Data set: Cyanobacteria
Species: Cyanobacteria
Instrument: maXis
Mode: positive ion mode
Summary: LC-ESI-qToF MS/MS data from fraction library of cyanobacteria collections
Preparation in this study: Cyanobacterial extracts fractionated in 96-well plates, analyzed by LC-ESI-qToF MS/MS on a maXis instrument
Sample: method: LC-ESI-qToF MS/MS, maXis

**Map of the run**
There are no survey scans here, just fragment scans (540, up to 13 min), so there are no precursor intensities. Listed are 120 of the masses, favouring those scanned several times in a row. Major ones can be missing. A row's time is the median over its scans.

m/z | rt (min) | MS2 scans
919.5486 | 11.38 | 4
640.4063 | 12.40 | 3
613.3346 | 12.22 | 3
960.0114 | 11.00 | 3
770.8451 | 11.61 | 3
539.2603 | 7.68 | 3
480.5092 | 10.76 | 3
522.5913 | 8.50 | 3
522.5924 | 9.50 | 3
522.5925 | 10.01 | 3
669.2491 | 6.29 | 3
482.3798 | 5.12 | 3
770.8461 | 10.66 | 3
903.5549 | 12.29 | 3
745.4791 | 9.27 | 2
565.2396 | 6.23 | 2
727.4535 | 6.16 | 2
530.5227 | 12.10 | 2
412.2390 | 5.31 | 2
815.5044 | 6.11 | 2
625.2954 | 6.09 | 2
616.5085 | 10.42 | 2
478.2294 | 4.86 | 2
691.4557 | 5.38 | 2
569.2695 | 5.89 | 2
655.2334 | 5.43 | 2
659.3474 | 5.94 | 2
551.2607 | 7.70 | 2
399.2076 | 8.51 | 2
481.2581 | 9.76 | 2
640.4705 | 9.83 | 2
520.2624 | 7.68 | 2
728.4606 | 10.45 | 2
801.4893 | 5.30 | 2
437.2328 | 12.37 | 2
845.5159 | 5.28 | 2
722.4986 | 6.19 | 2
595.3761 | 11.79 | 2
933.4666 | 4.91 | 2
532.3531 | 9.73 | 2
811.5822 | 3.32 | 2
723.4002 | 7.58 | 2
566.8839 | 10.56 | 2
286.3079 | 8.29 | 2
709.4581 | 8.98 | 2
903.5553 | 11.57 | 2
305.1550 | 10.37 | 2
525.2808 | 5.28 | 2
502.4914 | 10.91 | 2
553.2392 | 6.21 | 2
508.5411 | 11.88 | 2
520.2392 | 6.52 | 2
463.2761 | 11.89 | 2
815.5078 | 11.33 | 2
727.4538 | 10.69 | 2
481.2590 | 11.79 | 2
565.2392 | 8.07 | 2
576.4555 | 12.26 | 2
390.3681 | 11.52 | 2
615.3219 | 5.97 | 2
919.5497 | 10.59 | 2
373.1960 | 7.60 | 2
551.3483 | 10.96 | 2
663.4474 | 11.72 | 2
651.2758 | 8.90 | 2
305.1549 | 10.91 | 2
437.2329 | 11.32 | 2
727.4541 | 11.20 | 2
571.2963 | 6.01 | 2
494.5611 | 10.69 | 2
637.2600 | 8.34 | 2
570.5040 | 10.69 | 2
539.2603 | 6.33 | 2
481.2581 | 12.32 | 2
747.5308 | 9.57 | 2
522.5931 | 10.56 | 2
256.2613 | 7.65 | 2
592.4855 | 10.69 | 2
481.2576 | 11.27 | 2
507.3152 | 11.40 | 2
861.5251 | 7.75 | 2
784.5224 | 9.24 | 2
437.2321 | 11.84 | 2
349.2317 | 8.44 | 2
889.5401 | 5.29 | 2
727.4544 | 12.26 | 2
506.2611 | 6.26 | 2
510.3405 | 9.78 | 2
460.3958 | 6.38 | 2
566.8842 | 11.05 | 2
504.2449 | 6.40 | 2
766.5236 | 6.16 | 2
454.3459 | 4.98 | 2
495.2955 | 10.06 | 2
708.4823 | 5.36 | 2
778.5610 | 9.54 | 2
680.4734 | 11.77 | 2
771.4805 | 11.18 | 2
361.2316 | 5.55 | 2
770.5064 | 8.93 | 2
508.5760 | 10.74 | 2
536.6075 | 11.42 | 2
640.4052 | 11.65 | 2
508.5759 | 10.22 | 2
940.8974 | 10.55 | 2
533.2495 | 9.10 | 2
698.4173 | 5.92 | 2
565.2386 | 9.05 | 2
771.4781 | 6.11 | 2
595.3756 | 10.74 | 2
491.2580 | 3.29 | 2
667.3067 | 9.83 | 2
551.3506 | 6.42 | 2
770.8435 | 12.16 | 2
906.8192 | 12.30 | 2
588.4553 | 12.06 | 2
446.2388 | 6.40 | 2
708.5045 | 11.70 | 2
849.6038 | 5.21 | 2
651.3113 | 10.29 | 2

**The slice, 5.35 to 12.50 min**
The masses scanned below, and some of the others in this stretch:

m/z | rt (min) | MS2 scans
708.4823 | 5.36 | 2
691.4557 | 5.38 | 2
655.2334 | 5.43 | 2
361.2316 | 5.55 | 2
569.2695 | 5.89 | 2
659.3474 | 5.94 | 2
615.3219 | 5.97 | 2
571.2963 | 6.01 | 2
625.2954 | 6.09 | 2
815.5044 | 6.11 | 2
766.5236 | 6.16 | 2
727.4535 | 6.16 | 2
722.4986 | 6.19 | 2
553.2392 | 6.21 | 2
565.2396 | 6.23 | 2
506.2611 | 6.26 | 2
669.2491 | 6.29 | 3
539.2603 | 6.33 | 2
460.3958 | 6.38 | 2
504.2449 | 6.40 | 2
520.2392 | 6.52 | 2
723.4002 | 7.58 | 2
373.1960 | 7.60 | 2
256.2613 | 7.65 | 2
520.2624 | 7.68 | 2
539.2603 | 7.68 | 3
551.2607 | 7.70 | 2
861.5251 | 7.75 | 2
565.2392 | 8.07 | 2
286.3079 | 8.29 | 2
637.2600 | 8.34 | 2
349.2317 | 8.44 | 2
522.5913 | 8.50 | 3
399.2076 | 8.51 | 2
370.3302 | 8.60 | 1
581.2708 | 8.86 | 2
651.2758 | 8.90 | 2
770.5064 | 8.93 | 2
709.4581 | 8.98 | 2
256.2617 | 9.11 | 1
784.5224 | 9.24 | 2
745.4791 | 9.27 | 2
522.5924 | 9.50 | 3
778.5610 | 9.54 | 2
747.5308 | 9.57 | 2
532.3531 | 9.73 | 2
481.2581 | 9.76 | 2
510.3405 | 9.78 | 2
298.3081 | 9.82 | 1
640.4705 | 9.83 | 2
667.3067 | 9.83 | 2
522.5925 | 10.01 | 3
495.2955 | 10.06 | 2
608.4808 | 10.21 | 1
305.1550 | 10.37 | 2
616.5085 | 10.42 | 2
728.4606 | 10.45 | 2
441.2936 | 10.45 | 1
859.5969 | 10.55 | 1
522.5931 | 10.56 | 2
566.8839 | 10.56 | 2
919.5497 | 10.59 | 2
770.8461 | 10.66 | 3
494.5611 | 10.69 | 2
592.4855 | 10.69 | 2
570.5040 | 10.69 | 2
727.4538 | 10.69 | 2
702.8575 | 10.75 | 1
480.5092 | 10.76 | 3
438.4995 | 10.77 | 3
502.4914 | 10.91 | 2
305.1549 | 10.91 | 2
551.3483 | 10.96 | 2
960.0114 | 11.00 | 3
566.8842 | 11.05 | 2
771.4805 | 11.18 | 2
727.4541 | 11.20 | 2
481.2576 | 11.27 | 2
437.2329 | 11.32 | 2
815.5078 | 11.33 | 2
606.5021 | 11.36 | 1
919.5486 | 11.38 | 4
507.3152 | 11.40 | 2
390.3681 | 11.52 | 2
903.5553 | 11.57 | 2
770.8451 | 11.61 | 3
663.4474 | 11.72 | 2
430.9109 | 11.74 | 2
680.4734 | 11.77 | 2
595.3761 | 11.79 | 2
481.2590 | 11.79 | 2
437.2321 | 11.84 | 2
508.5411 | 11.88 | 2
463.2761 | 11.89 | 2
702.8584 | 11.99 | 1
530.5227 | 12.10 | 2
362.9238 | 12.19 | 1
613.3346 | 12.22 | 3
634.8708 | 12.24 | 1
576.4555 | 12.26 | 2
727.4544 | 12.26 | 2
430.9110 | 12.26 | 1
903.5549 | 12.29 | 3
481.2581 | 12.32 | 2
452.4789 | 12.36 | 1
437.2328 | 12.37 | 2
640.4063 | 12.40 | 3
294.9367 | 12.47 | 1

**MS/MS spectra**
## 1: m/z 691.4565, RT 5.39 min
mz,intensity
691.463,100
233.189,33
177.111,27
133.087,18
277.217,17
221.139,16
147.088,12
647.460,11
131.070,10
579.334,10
Ion formula probably C36H67O12+. This scan alone may not settle the call.
Fragment ions:
691.463: precursor
579.334: C28H51O12+
277.217: C18H29O2+
233.189: C16H25O+
221.139: C10H21O5+
177.111: C8H17O4+
133.087: C6H13O3+
131.070: C6H11O3+
Ranked candidates for C36H66O12 [M+H]+:
Octoxynol-11, CC(C)(C)CC(C)(C)c1ccc(OCCOCCOCCOCCOCCOCCOCCOCCOCCOCCOCCO)cc1, p=0.18
CCCCCCCCc1ccc(OCCOCCOCCOCCOCCOCCOCCOCCOCCOCCOCCO)cc1, p=0.06
not listed, p=0.76

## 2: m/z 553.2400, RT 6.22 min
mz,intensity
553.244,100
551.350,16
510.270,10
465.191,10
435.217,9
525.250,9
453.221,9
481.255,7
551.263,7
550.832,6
Ion formula probably C29H38NaO9+.

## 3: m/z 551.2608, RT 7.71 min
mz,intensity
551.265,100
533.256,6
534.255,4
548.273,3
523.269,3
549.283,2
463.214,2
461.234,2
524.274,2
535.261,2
Ion formula probably C30H40NaO8+.
Fragment ions:
551.265: precursor
533.256: C30H38NaO7+ (loss of H2O)
523.269: C29H40NaO7+ (loss of CO)

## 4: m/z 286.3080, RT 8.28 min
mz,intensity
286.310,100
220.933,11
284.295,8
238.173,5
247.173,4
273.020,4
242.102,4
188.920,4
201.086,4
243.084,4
Ion formula probably C18H40NO+. This scan alone may not settle the call.

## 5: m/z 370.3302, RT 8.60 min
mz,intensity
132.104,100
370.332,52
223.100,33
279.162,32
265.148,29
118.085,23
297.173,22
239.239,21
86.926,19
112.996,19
Ion formula probably C22H44NO3+. This scan alone may not settle the call. Some main peaks are unassigned, so the spectrum may be mixed.

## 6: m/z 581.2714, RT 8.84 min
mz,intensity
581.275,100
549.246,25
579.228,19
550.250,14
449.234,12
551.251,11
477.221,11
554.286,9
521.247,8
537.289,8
Ion formula probably C31H42NaO9+.
Fragment ions:
581.275: precursor
549.246: C30H38NaO8+ (loss of CH4O)
521.247: C29H38NaO7+ (loss of C2H4O2)
477.221: C27H34NaO6+

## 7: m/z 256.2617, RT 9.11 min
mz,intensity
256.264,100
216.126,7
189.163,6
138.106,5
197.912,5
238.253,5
Ion formula probably C16H34NO+. This scan alone may not settle the call.

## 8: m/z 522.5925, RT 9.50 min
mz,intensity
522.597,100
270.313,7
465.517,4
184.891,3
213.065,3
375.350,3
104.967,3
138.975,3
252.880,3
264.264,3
Ion formula probably C36H76N+. This scan alone may not settle the call.

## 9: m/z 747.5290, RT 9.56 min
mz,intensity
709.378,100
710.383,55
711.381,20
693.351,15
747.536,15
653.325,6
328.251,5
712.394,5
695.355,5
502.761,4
Ion formula probably C38H76NaO12+. This ion alone may not settle the call. Some main peaks are unassigned, so the spectrum may be mixed.

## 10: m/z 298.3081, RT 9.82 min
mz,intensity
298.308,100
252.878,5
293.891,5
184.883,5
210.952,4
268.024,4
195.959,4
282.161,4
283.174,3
Ion formula probably C19H40NO+. This scan alone may not settle the call.

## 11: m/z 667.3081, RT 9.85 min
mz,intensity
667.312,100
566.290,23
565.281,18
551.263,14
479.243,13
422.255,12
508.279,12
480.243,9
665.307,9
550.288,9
Ion formula probably C38H43N4O7+. This scan alone may not settle the call.
Fragment ions:
565.281: C34H37N4O4+
551.263: C33H35N4O4+
Ranked candidates for C38H42N4O7 [M+H]+:
C=Cc1c(C)c2cc3nc(c4c5nc(cc6[nH]c(cc1[nH]2)c(C)c6CC)C(C)=C5C(=O)OC4(O)C(=O)OCC)C(CCC(=O)OCC)C3C, p=0.28
COC(=O)CCC1=C(C)C2=NC1=CC1=NC(=Cc3[nH]c(c(=C(C)O)c3C)=CC3=NC(=C2)C(CCC(=O)OC)=C3C)C(C)=C1CCC(=O)OC, p=0.04
CCOC(=O)CC(O)=c1c(C)c2[nH]c1=CC1=NC(=CC3=NC(=CC4=NC(=C2)C(C)=C4CCC(=O)OC)C(CCC(=O)OC)=C3C)C(C)=C1C, p=0.03
not listed, p=0.65

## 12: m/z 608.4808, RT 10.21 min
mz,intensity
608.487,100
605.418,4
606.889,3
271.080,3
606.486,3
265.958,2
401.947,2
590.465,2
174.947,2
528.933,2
Ion formula probably C34H67NNaO6+. This ion alone may not settle the call.

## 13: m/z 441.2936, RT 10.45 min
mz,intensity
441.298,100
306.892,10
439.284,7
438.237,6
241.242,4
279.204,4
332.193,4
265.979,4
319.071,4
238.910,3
Ion formula probably C26H42NaO4+. This scan alone may not settle the call.

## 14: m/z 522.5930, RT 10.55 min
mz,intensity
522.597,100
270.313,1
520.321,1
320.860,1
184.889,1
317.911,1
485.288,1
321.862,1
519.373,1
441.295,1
Ion formula probably C36H76N+. This scan alone may not settle the call.

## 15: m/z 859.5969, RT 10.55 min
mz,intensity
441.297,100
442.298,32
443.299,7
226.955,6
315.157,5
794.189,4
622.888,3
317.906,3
Ion formula C52H84NaO8+; adduct and structure open.
Ranked candidates for C26H42O4 [2M+Na]+:
Diisononyl phthalate, CC(C)CCCCCCOC(=O)c1ccccc1C(=O)OCCCCCCC(C)C, p=0.25
bis(2,4-dimethylheptyl) benzene-1,2-dicarboxylate, CCCC(C)CC(C)COC(=O)c1ccccc1C(=O)OCC(C)CC(C)CCC, p=0.10
Bis(3,5,5-trimethylhexyl) phthalate, CC(CCOC(=O)c1ccccc1C(=O)OCCC(C)CC(C)(C)C)CC(C)(C)C, p=0.08
Dinonyl phthalate, CCCCCCCCCOC(=O)c1ccccc1C(=O)OCCCCCCCCC, p=0.06
bis(2,6-dimethylheptyl) benzene-1,2-dicarboxylate, CC(C)CCCC(C)COC(=O)c1ccccc1C(=O)OCC(C)CCCC(C)C, p=0.04
not listed, p=0.47

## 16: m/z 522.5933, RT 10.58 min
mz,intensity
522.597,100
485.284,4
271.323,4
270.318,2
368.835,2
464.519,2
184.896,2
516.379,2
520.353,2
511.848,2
Ion formula probably C36H76N+. This scan alone may not settle the call.

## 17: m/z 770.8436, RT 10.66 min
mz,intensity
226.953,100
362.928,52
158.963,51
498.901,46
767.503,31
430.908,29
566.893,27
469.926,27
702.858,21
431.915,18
Probably not a sample metabolite as such: salt cluster ion, C11H7O18F6Na10+. This scan alone may not settle the call.

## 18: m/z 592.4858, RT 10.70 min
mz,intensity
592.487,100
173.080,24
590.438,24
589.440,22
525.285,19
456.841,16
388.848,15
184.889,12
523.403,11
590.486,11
Ion formula probably C34H67NNaO5+. This ion alone may not settle the call. Some main peaks are unassigned, so the spectrum may be mixed.

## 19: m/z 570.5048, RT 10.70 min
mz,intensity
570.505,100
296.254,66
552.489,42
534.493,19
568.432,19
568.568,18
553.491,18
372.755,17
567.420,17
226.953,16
Ion formula probably C34H68NO5+. This scan alone may not settle the call.

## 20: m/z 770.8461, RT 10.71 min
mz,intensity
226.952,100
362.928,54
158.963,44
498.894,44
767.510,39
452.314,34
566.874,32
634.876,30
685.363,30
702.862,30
Likely salt cluster ion. This scan alone may not settle the call.

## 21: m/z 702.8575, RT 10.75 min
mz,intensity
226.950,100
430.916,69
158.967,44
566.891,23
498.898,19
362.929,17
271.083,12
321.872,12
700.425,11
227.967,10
Probably not a sample metabolite as such: salt cluster ion, C10H6O16F6Na9+. This scan alone may not settle the call.

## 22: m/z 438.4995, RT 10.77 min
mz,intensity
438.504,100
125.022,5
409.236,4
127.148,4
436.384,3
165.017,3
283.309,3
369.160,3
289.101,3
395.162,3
Ion formula probably C30H64N+. This scan alone may not settle the call.

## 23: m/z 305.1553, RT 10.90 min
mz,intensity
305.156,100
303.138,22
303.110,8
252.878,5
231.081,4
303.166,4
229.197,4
Ion formula probably C16H22ClN4+.

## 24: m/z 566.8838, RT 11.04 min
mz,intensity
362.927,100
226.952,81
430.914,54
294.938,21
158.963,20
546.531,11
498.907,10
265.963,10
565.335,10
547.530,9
Likely inorganic or metal-containing ion. This scan alone may not settle the call.

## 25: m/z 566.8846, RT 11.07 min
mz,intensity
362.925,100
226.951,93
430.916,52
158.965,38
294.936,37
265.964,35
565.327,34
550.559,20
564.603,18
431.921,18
Likely salt cluster ion. This scan alone may not settle the call.

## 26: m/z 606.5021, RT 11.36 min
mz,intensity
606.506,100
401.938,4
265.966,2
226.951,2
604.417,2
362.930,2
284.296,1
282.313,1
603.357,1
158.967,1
Ion formula probably C35H69NNaO5+. This ion alone may not settle the call.

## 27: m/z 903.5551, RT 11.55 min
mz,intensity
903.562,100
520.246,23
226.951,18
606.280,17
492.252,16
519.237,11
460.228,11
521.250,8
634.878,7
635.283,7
Ion C55H75N4O7+, likely [M+H]+ of C55H74N4O7; structure open.
Fragment ions:
903.562: precursor
635.283: C37H39N4O6+
606.280: C38H40NO6+

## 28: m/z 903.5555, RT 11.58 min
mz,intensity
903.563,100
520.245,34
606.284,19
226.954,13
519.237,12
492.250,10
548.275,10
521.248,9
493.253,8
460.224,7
Ion C55H75N4O7+, likely [M+H]+ of C55H74N4O7; structure open.
Fragment ions:
903.563: precursor
606.284: C38H40NO6+

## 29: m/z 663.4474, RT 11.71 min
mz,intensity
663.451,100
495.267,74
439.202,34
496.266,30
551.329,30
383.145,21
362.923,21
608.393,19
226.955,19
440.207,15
Ion formula probably C42H64O4P+.

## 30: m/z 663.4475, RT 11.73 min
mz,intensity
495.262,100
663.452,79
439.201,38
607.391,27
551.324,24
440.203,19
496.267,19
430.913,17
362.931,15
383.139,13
Ion formula C42H64O4P+; adduct and structure open.
Fragment ions:
663.452: precursor
607.391: C38H56O4P+ (loss of C4H8)
551.324: C34H48O4P+
495.262: C30H40O4P+
439.201: C26H32O4P+
383.139: C22H24O4P+
Ranked candidates for C42H63O4P [M+H]+:
Tris(2,4-di-tert-butylphenyl)phosphate, CC(C)(C)c1ccc(OP(=O)(Oc2ccc(C(C)(C)C)cc2C(C)(C)C)Oc2ccc(C(C)(C)C)cc2C(C)(C)C)c(C(C)(C)C)c1, p=0.15
not listed, p=0.85

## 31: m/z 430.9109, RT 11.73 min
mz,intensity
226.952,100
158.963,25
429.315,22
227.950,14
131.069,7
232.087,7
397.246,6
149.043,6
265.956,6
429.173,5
Likely salt cluster ion.

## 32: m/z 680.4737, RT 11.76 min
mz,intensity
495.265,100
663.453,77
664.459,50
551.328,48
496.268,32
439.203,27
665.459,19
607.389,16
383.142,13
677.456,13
Likely Tris(2,4-di-tert-butylphenyl)phosphate, CC(C)(C)c1ccc(OP(=O)(Oc2ccc(C(C)(C)C)cc2C(C)(C)C)Oc2ccc(C(C)(C)C)cc2C(C)(C)C)c(C(C)(C)C)c1 (C42H63O4P, [M+NH4]+). Class: Organic phosphoric acids and derivatives.
Fragment ions:
663.453: C42H64O4P+ (loss of NH3)
607.389: C38H56O4P+ (loss of C4H11N)
551.328: C34H48O4P+
495.265: C30H40O4P+
439.203: C26H32O4P+
383.142: C22H24O4P+
Ranked candidates for C42H63O4P [M+NH4]+:
Tris(2,4-di-tert-butylphenyl)phosphate, CC(C)(C)c1ccc(OP(=O)(Oc2ccc(C(C)(C)C)cc2C(C)(C)C)Oc2ccc(C(C)(C)C)cc2C(C)(C)C)c(C(C)(C)C)c1, p=0.77
not listed, p=0.23

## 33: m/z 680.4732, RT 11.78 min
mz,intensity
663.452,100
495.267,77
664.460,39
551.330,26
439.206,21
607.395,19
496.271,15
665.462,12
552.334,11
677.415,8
Likely Tris(2,4-di-tert-butylphenyl)phosphate, CC(C)(C)c1ccc(OP(=O)(Oc2ccc(C(C)(C)C)cc2C(C)(C)C)Oc2ccc(C(C)(C)C)cc2C(C)(C)C)c(C(C)(C)C)c1 (C42H63O4P, [M+NH4]+).
Fragment ions:
663.452: C42H64O4P+ (loss of NH3)
607.395: C38H56O4P+ (loss of C4H11N)
551.330: C34H48O4P+
495.267: C30H40O4P+
439.206: C26H32O4P+
Ranked candidates for C42H63O4P [M+NH4]+:
Tris(2,4-di-tert-butylphenyl)phosphate, CC(C)(C)c1ccc(OP(=O)(Oc2ccc(C(C)(C)C)cc2C(C)(C)C)Oc2ccc(C(C)(C)C)cc2C(C)(C)C)c(C(C)(C)C)c1, p=0.80
not listed, p=0.20

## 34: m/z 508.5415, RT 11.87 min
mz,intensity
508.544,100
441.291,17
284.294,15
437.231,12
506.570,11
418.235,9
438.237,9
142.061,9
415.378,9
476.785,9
Ion formula probably C34H70NO+. This scan alone may not settle the call.

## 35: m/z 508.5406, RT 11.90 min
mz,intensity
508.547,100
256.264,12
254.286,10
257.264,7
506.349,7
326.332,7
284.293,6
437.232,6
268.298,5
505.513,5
Ion formula probably C34H70NO+. This scan alone may not settle the call.

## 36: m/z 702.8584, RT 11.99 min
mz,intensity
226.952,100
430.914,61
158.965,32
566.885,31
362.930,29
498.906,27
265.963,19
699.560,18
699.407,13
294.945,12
Likely salt cluster ion. This scan alone may not settle the call.

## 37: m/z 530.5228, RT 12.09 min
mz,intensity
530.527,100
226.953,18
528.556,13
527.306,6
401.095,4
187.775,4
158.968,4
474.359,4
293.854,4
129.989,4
Ion formula probably C34H69NNaO+. This ion alone may not settle the call.

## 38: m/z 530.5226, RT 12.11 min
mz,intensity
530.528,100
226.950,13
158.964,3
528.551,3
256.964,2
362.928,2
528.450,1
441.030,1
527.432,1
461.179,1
Ion formula probably C34H69NNaO+. This ion alone may not settle the call.

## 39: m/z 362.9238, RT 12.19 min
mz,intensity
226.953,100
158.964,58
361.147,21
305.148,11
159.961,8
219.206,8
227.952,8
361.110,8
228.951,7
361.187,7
Likely salt cluster ion.

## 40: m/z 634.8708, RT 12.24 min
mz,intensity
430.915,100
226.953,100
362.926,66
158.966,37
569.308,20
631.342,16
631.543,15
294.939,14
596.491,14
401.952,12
Likely inorganic or metal-containing ion. This scan alone may not settle the call.

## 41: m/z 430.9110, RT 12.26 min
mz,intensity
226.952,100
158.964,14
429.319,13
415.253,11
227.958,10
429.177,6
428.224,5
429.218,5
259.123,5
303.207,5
Likely salt cluster ion.

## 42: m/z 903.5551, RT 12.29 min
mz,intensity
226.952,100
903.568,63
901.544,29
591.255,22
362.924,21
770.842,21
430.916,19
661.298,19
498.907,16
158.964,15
Ion formula probably C55H75N4O7+. This scan alone may not settle the call. Some main peaks are unassigned, so the spectrum may be mixed.

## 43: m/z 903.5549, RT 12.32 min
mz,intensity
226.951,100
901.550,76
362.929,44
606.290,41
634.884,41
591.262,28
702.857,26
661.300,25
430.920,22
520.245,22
Ion formula probably C55H75N4O7+. This scan alone may not settle the call.

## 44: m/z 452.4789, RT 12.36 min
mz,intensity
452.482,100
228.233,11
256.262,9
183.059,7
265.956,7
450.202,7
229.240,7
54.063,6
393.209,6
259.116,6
Ion formula probably C30H62NO+. This scan alone may not settle the call.

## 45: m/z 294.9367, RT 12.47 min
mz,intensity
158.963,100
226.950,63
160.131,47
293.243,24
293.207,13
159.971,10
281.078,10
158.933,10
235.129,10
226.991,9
Likely salt cluster ion.

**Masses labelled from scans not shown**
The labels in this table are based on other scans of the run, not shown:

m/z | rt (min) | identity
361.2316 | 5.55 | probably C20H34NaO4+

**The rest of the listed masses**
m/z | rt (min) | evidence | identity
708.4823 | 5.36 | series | likely an ethoxylated polymer, in a series 44.026 Da apart in neutral mass
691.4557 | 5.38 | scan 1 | tentatively C36H67O12+
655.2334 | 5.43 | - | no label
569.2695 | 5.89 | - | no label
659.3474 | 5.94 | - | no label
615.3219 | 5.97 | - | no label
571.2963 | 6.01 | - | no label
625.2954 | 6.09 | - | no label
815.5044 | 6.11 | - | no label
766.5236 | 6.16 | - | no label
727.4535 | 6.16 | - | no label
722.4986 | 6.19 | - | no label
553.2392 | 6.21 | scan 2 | tentatively C29H38NaO9+
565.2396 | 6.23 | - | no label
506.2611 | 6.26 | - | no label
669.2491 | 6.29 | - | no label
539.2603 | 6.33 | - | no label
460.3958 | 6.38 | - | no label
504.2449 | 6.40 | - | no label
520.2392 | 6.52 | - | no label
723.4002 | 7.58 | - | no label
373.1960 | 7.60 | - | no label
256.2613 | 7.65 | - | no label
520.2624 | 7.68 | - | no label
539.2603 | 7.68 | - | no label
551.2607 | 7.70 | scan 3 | tentatively C30H40NaO8+
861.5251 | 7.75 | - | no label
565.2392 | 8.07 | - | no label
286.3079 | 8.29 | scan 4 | tentatively C18H40NO+
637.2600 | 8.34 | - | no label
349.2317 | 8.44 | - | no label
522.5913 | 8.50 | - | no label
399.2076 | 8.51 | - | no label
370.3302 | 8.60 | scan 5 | tentatively C22H44NO3+ (the spectrum may be mixed)
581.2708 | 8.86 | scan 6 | tentatively C31H42NaO9+
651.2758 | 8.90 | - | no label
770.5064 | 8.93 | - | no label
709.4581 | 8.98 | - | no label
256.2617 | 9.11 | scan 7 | tentatively C16H34NO+
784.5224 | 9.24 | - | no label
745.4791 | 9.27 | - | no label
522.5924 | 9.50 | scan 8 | tentatively C36H76N+
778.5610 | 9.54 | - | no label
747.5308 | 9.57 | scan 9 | tentatively C38H76NaO12+ (the spectrum may be mixed)
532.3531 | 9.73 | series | likely an ethoxylated polymer, in a series 44.026 Da apart in neutral mass
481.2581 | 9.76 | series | likely an ethoxylated polymer, in a series 44.026 Da apart in neutral mass
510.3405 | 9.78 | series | likely an ethoxylated polymer, in a series 44.026 Da apart in neutral mass
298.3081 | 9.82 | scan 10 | tentatively C19H40NO+
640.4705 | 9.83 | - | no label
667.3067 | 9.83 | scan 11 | tentatively C38H43N4O7+
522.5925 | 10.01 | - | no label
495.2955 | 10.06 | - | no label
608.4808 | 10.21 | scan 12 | tentatively C34H67NNaO6+
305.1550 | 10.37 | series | likely an ethoxylated polymer, in a series 44.026 Da apart in neutral mass
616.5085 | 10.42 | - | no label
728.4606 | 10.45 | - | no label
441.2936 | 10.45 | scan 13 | tentatively C26H42NaO4+
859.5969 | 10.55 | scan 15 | C52H84NaO8+
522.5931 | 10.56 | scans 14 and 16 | tentatively C36H76N+
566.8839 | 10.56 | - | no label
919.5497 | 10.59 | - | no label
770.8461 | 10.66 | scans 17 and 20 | probably a salt cluster ion
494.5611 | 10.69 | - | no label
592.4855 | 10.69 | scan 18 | tentatively C34H67NNaO5+ (the spectrum may be mixed)
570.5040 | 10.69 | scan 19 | tentatively C34H68NO5+
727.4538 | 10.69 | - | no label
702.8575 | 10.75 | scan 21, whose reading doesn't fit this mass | no label
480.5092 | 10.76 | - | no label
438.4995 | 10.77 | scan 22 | tentatively C30H64N+
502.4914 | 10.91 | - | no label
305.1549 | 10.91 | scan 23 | tentatively C16H22ClN4+
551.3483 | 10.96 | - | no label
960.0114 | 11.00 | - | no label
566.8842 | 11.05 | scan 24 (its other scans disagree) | probably an inorganic or metal-containing ion
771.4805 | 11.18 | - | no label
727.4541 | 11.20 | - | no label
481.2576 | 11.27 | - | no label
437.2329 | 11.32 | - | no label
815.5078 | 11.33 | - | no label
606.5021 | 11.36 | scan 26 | tentatively C35H69NNaO5+
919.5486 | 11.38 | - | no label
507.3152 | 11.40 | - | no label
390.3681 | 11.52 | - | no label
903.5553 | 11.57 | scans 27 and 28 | probably C55H74N4O7 [M+H]+
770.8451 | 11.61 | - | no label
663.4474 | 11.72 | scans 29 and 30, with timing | probably [M+H]+ of the molecule that gives 680.4734 (likely Tris(2,4-di-tert-butylphenyl)phosphate), usually a lab contaminant
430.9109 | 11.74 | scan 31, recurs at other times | probably a salt cluster ion (perhaps background, or a peak's tail)
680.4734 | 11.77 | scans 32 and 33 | likely Tris(2,4-di-tert-butylphenyl)phosphate, C42H63O4P [M+NH4]+, usually a lab contaminant
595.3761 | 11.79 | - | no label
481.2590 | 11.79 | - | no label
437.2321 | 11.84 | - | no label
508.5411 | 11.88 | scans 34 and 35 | tentatively C34H70NO+
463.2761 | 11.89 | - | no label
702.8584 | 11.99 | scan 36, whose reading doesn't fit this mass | no label
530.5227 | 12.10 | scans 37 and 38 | tentatively C34H69NNaO+
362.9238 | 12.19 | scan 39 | probably a salt cluster ion
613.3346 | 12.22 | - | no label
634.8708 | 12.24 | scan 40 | probably an inorganic or metal-containing ion
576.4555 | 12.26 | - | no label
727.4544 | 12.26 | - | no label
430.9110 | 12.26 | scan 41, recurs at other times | probably a salt cluster ion (perhaps background, or a peak's tail)
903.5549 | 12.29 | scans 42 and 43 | tentatively C55H75N4O7+ (the spectrum may be mixed)
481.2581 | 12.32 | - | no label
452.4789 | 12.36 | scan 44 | tentatively C30H62NO+
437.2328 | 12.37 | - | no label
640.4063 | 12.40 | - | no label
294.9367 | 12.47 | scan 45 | probably a salt cluster ion

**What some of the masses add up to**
- At 11.77 min, 2 masses probably come from one molecule, likely Tris(2,4-di-tert-butylphenyl)phosphate (C42H63O4P), usually a lab contaminant: 680.4734 [M+NH4]+ and 663.4474 [M+H]+.